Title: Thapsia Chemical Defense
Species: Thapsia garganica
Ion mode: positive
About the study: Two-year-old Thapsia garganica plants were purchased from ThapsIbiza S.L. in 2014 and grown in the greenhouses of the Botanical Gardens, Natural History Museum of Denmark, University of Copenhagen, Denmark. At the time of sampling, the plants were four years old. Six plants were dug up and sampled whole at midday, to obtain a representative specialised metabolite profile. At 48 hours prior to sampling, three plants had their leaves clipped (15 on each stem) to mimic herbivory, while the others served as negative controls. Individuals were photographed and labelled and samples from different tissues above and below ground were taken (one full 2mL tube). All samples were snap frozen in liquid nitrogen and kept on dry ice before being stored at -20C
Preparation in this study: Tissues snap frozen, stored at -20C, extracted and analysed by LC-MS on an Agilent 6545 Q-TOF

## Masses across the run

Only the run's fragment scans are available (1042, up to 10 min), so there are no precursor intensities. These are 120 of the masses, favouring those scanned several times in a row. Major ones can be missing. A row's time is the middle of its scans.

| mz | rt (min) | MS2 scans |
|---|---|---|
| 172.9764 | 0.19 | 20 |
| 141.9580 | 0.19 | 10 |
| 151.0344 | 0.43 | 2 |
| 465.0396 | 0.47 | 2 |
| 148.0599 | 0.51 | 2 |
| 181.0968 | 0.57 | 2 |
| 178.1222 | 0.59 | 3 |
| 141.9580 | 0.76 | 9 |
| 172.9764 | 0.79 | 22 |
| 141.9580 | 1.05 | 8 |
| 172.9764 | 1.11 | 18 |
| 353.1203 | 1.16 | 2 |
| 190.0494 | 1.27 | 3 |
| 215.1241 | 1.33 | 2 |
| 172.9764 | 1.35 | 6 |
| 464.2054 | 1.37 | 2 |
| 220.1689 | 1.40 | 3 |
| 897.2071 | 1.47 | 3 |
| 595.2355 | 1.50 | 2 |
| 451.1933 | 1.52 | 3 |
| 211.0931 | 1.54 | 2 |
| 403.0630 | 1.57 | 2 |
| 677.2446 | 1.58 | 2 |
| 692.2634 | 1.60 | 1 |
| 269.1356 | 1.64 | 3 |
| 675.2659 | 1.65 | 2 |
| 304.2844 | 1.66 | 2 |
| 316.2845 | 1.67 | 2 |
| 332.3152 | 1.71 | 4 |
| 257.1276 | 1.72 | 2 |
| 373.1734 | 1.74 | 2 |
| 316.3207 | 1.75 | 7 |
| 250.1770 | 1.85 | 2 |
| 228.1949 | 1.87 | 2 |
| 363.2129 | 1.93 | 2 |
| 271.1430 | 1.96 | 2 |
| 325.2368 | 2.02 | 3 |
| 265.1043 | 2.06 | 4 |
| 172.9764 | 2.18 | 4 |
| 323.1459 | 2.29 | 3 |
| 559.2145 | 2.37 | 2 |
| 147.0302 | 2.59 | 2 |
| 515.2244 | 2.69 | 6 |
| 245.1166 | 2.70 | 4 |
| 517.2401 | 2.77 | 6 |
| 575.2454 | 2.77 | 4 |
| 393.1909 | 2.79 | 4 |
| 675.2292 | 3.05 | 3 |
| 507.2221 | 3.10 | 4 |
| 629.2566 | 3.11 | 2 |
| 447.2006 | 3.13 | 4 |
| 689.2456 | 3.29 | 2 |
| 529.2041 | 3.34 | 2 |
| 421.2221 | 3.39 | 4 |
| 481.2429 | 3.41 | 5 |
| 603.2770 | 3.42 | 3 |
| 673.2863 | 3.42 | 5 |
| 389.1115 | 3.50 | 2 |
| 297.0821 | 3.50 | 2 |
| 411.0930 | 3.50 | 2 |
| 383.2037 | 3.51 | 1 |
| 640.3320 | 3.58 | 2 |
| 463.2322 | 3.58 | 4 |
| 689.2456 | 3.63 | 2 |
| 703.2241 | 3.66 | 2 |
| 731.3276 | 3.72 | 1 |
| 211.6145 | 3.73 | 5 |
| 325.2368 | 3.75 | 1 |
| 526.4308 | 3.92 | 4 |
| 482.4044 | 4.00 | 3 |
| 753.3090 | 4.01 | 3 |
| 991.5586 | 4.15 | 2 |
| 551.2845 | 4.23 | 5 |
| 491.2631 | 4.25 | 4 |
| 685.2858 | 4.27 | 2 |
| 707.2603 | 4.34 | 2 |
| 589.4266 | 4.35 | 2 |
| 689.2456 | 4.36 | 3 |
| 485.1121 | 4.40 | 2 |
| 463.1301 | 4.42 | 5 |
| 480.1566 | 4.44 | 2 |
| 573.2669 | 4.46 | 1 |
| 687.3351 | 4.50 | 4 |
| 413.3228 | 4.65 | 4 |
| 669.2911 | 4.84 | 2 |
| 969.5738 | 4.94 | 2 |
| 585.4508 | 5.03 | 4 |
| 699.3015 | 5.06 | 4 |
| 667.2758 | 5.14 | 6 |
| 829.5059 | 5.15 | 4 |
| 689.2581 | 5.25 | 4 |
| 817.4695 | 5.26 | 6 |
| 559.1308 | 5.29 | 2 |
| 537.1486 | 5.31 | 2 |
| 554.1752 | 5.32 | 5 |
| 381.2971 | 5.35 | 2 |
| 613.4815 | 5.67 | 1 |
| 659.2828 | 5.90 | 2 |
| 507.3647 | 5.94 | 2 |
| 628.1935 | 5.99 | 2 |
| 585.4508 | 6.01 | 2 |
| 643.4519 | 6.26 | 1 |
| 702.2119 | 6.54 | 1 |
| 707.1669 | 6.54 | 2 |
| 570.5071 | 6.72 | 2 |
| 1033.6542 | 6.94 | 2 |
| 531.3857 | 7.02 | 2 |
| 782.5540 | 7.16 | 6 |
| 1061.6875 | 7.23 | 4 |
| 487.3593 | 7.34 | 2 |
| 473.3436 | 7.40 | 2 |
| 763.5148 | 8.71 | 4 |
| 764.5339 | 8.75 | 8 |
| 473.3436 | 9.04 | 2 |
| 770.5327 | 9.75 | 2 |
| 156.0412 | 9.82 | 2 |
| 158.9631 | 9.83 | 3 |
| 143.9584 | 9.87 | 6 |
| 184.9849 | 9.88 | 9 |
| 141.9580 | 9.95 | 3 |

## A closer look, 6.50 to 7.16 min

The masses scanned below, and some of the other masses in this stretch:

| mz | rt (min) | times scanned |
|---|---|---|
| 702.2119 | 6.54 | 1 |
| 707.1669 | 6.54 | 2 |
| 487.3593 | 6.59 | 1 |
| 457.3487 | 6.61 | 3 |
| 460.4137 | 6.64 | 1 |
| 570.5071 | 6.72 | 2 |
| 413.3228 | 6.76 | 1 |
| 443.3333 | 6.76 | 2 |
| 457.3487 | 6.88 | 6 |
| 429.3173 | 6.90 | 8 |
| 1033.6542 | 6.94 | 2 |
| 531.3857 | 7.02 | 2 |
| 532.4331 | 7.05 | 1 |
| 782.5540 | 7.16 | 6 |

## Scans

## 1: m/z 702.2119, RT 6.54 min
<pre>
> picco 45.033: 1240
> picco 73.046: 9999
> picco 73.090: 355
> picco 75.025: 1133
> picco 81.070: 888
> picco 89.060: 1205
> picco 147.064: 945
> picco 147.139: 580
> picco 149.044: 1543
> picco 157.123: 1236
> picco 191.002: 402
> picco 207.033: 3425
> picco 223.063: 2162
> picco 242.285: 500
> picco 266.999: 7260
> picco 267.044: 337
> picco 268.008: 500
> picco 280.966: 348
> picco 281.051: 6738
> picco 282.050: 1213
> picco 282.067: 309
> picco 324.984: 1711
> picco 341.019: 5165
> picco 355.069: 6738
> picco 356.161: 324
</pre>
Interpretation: Low-mass fragments fit 157.123 C9H17O2+, 147.139 C8H19O2+, 89.060 C4H9O2+, 81.070 C6H9+, 45.033 C2H5O+.

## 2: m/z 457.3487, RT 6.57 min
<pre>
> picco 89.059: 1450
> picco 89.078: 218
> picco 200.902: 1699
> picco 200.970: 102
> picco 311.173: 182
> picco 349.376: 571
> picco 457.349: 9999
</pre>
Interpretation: Tentative composition C24H50NaO6+. This scan alone may not settle the call.

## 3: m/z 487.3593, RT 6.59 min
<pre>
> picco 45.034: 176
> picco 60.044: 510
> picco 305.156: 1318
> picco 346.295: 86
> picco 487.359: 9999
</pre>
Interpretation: C25H52NaO7+; most likely C25H52O7 as [M+Na]+. No structure assigned. This scan alone may not settle the call. Confidence 0.77.
Possible structures for C25H52O7 [M+Na]+ (probability): CCCCCCCCCCCCCOCCOCCOCCOCCOCCOCCO 38%; CC(C)CCCCCCCCCCOCCOCCOCCOCCOCCOCCO 4%; not listed 58%
Fragment ions: 487.359 = C25H52NaO7+ precursor; 305.156 = C12H26NaO7+; 45.034 = C2H5O+

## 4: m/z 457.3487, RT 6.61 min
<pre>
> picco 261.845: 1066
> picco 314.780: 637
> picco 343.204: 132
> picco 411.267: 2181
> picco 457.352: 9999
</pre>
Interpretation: Tentative composition C24H50NaO6+. This scan alone may not settle the call.

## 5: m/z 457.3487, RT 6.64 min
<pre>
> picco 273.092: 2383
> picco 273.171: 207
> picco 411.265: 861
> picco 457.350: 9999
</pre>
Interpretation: Tentative composition C24H50NaO6+. This scan alone may not settle the call.

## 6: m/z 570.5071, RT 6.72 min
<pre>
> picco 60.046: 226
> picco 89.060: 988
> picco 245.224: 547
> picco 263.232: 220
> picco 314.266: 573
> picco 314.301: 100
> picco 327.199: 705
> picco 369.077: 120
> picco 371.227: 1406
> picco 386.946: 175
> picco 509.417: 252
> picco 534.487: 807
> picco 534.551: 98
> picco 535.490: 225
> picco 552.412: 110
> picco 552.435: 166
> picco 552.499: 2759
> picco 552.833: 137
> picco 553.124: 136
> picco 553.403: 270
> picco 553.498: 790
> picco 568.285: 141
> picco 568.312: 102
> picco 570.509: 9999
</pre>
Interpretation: C34H68NO5+; most likely C34H67NO5 as [M+H]+. No structure assigned. Confidence 0.80.
Fragment ions: 570.509 = C34H68NO5+ precursor; 552.499 = C34H66NO4+ (loss of H2O); 534.487 = C34H64NO3+ (loss of 2 H2O); 314.266 = C18H36NO3+

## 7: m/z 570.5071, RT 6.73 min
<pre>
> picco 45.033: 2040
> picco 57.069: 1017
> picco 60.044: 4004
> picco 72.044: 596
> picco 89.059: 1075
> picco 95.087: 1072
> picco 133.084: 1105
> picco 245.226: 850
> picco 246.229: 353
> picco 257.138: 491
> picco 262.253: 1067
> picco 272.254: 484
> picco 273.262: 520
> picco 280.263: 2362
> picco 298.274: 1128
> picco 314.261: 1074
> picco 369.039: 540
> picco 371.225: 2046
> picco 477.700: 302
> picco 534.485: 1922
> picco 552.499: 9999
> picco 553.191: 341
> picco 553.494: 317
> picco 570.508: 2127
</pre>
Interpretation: Tentatively the lipid Cer 34:1;O4 (C34H67NO5, [M+H]+). Confidence 0.63.
Fragment ions: 570.508 = C34H68NO5+ precursor; 552.499 = C34H66NO4+ (loss of H2O); 534.485 = C34H64NO3+ (loss of 2 H2O); 298.274 = C18H36NO2+; 280.263 = C18H34NO+; 262.253 = C18H32N+; 257.138 = C13H21O5+; 245.226 = C18H29+; 72.044 = C3H6NO+; 60.044 = C2H6NO+; 57.069 = C4H9+; 45.033 = C2H5O+

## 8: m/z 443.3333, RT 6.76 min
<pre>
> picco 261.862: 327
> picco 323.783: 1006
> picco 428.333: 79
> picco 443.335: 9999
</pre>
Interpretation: Tentative composition C23H48NaO6+. This scan alone may not settle the call.

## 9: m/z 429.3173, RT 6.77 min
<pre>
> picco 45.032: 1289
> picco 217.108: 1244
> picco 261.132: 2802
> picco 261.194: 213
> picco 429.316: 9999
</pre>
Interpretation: C22H46NaO6+; most likely C22H46O6 as [M+Na]+. No structure assigned. Confidence 0.91. Class: Organooxygen compounds. This scan alone may not settle the call.
Possible structures for C22H46O6 [M+Na]+ (probability): Laureth-5, CCCCCCCCCCCCOCCOCCOCCOCCOCCO 19%; CCCCCCCCCCC(C)OCCOCCOCCOCCOCCO 13%; CCCCCCCCC(C)CCOCCOCCOCCOCCOCCO 4%; not listed 64%
Fragment ions: 429.316 = C22H46NaO6+ precursor; 261.132 = C10H22NaO6+

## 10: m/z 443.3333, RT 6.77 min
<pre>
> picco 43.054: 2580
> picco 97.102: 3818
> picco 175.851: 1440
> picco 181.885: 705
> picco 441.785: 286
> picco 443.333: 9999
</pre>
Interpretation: Tentative composition C23H48NaO6+. This scan alone may not settle the call. Confidence 0.75.
Possible structures for C23H48O6 [M+Na]+ (probability): 2-[2-[2-[2-(2-tridecoxyethoxy)ethoxy]ethoxy]ethoxy]ethanol, CCCCCCCCCCCCCOCCOCCOCCOCCOCCO 19%; not listed 81%
Fragment ions: 443.333 = C23H48NaO6+ precursor; 97.102 = C7H13+; 43.054 = C3H7+

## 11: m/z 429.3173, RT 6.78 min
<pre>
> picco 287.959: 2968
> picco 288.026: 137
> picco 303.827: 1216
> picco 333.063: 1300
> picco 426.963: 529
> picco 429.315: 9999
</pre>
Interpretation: Tentative composition C22H46NaO6+. This scan alone may not settle the call.

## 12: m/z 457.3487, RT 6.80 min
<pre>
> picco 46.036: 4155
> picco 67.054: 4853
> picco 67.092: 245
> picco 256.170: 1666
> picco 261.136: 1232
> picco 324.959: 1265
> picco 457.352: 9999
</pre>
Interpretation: Tentative composition C24H50NaO6+. This scan alone may not settle the call.

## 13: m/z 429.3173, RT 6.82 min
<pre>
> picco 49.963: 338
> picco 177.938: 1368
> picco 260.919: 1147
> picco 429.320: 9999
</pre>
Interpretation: Tentative composition C22H46NaO6+. This scan alone may not settle the call.

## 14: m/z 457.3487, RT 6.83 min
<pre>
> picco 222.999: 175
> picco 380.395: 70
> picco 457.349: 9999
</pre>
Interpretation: Tentative composition C24H50NaO6+. This scan alone may not settle the call.

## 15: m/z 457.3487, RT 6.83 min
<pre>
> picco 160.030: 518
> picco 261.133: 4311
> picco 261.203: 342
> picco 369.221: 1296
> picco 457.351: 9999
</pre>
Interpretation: Tentative composition C24H50NaO6+. This scan alone may not settle the call.

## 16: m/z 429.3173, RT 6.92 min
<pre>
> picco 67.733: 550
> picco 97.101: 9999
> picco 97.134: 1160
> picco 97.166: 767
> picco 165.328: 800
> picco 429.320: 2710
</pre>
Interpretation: Tentative composition C22H46NaO6+. This scan alone may not settle the call. Confidence 0.68.
Fragment ions: 429.320 = C22H46NaO6+ precursor; 97.101 = C7H13+

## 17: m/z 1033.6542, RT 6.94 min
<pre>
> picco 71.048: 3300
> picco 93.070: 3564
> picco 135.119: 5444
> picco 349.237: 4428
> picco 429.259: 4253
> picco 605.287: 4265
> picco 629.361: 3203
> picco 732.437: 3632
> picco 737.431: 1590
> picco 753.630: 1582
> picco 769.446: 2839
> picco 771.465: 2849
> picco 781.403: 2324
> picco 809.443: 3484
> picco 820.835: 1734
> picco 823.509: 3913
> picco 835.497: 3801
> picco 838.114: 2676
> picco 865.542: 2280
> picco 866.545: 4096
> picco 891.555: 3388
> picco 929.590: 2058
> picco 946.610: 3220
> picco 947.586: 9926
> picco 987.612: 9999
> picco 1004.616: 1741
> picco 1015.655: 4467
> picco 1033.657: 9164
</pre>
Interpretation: Losses from the precursor: C2H6O to 987.612. Low-mass fragments fit 93.070 C7H9+.

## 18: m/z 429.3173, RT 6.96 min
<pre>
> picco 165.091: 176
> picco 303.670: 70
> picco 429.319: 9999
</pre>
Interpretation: Tentative composition C22H46NaO6+. This scan alone may not settle the call. Confidence 0.71.
Fragment ions: 429.319 = C22H46NaO6+ precursor; 165.091 = C10H13O2+

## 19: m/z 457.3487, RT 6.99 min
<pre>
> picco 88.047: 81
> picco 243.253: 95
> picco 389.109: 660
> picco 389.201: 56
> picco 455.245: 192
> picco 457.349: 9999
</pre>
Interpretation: Tentative composition C24H50NaO6+. This scan alone may not settle the call.

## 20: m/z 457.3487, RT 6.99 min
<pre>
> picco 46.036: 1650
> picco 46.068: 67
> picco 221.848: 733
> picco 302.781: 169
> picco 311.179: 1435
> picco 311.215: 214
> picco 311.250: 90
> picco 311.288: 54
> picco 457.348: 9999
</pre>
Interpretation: Tentative composition C24H50NaO6+. This scan alone may not settle the call.

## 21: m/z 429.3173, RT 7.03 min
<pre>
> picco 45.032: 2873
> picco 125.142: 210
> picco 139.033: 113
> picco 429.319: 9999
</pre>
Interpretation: Tentative composition C22H46NaO6+. This scan alone may not settle the call. Confidence 0.72.
Fragment ions: 429.319 = C22H46NaO6+ precursor; 45.032 = C2H5O+

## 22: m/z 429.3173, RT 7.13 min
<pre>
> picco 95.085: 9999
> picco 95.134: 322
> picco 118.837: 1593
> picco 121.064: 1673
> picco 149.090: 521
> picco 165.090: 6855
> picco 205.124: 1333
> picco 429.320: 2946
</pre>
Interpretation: Tentative composition C22H46NaO6+. This scan alone may not settle the call. Confidence 0.70.
Fragment ions: 429.320 = C22H46NaO6+ precursor; 165.090 = C10H13O2+; 121.064 = C8H9O+; 95.085 = C7H11+

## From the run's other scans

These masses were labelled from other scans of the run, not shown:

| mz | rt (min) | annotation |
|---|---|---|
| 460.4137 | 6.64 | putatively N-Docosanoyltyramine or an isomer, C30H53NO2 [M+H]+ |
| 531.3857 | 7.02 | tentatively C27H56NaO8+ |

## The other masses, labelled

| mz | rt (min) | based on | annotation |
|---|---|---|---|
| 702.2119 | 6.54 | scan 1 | unknown |
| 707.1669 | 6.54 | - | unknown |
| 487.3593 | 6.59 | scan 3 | probably C25H52O7 [M+Na]+ |
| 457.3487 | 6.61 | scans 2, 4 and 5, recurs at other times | tentatively C24H50NaO6+ (perhaps background, or a peak's tail) |
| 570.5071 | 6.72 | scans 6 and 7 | tentatively Cer 34:1;O4, C34H67NO5 [M+H]+ |
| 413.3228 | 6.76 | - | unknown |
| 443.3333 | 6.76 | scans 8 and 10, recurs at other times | tentatively C23H48NaO6+ (perhaps background, or a peak's tail) |
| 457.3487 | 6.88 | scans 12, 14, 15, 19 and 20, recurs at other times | tentatively C24H50NaO6+ (perhaps background, or a peak's tail) |
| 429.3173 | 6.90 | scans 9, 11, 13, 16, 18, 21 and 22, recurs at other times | probably C22H46O6 [M+Na]+ (perhaps background, or a peak's tail) |
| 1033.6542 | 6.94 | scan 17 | unknown |
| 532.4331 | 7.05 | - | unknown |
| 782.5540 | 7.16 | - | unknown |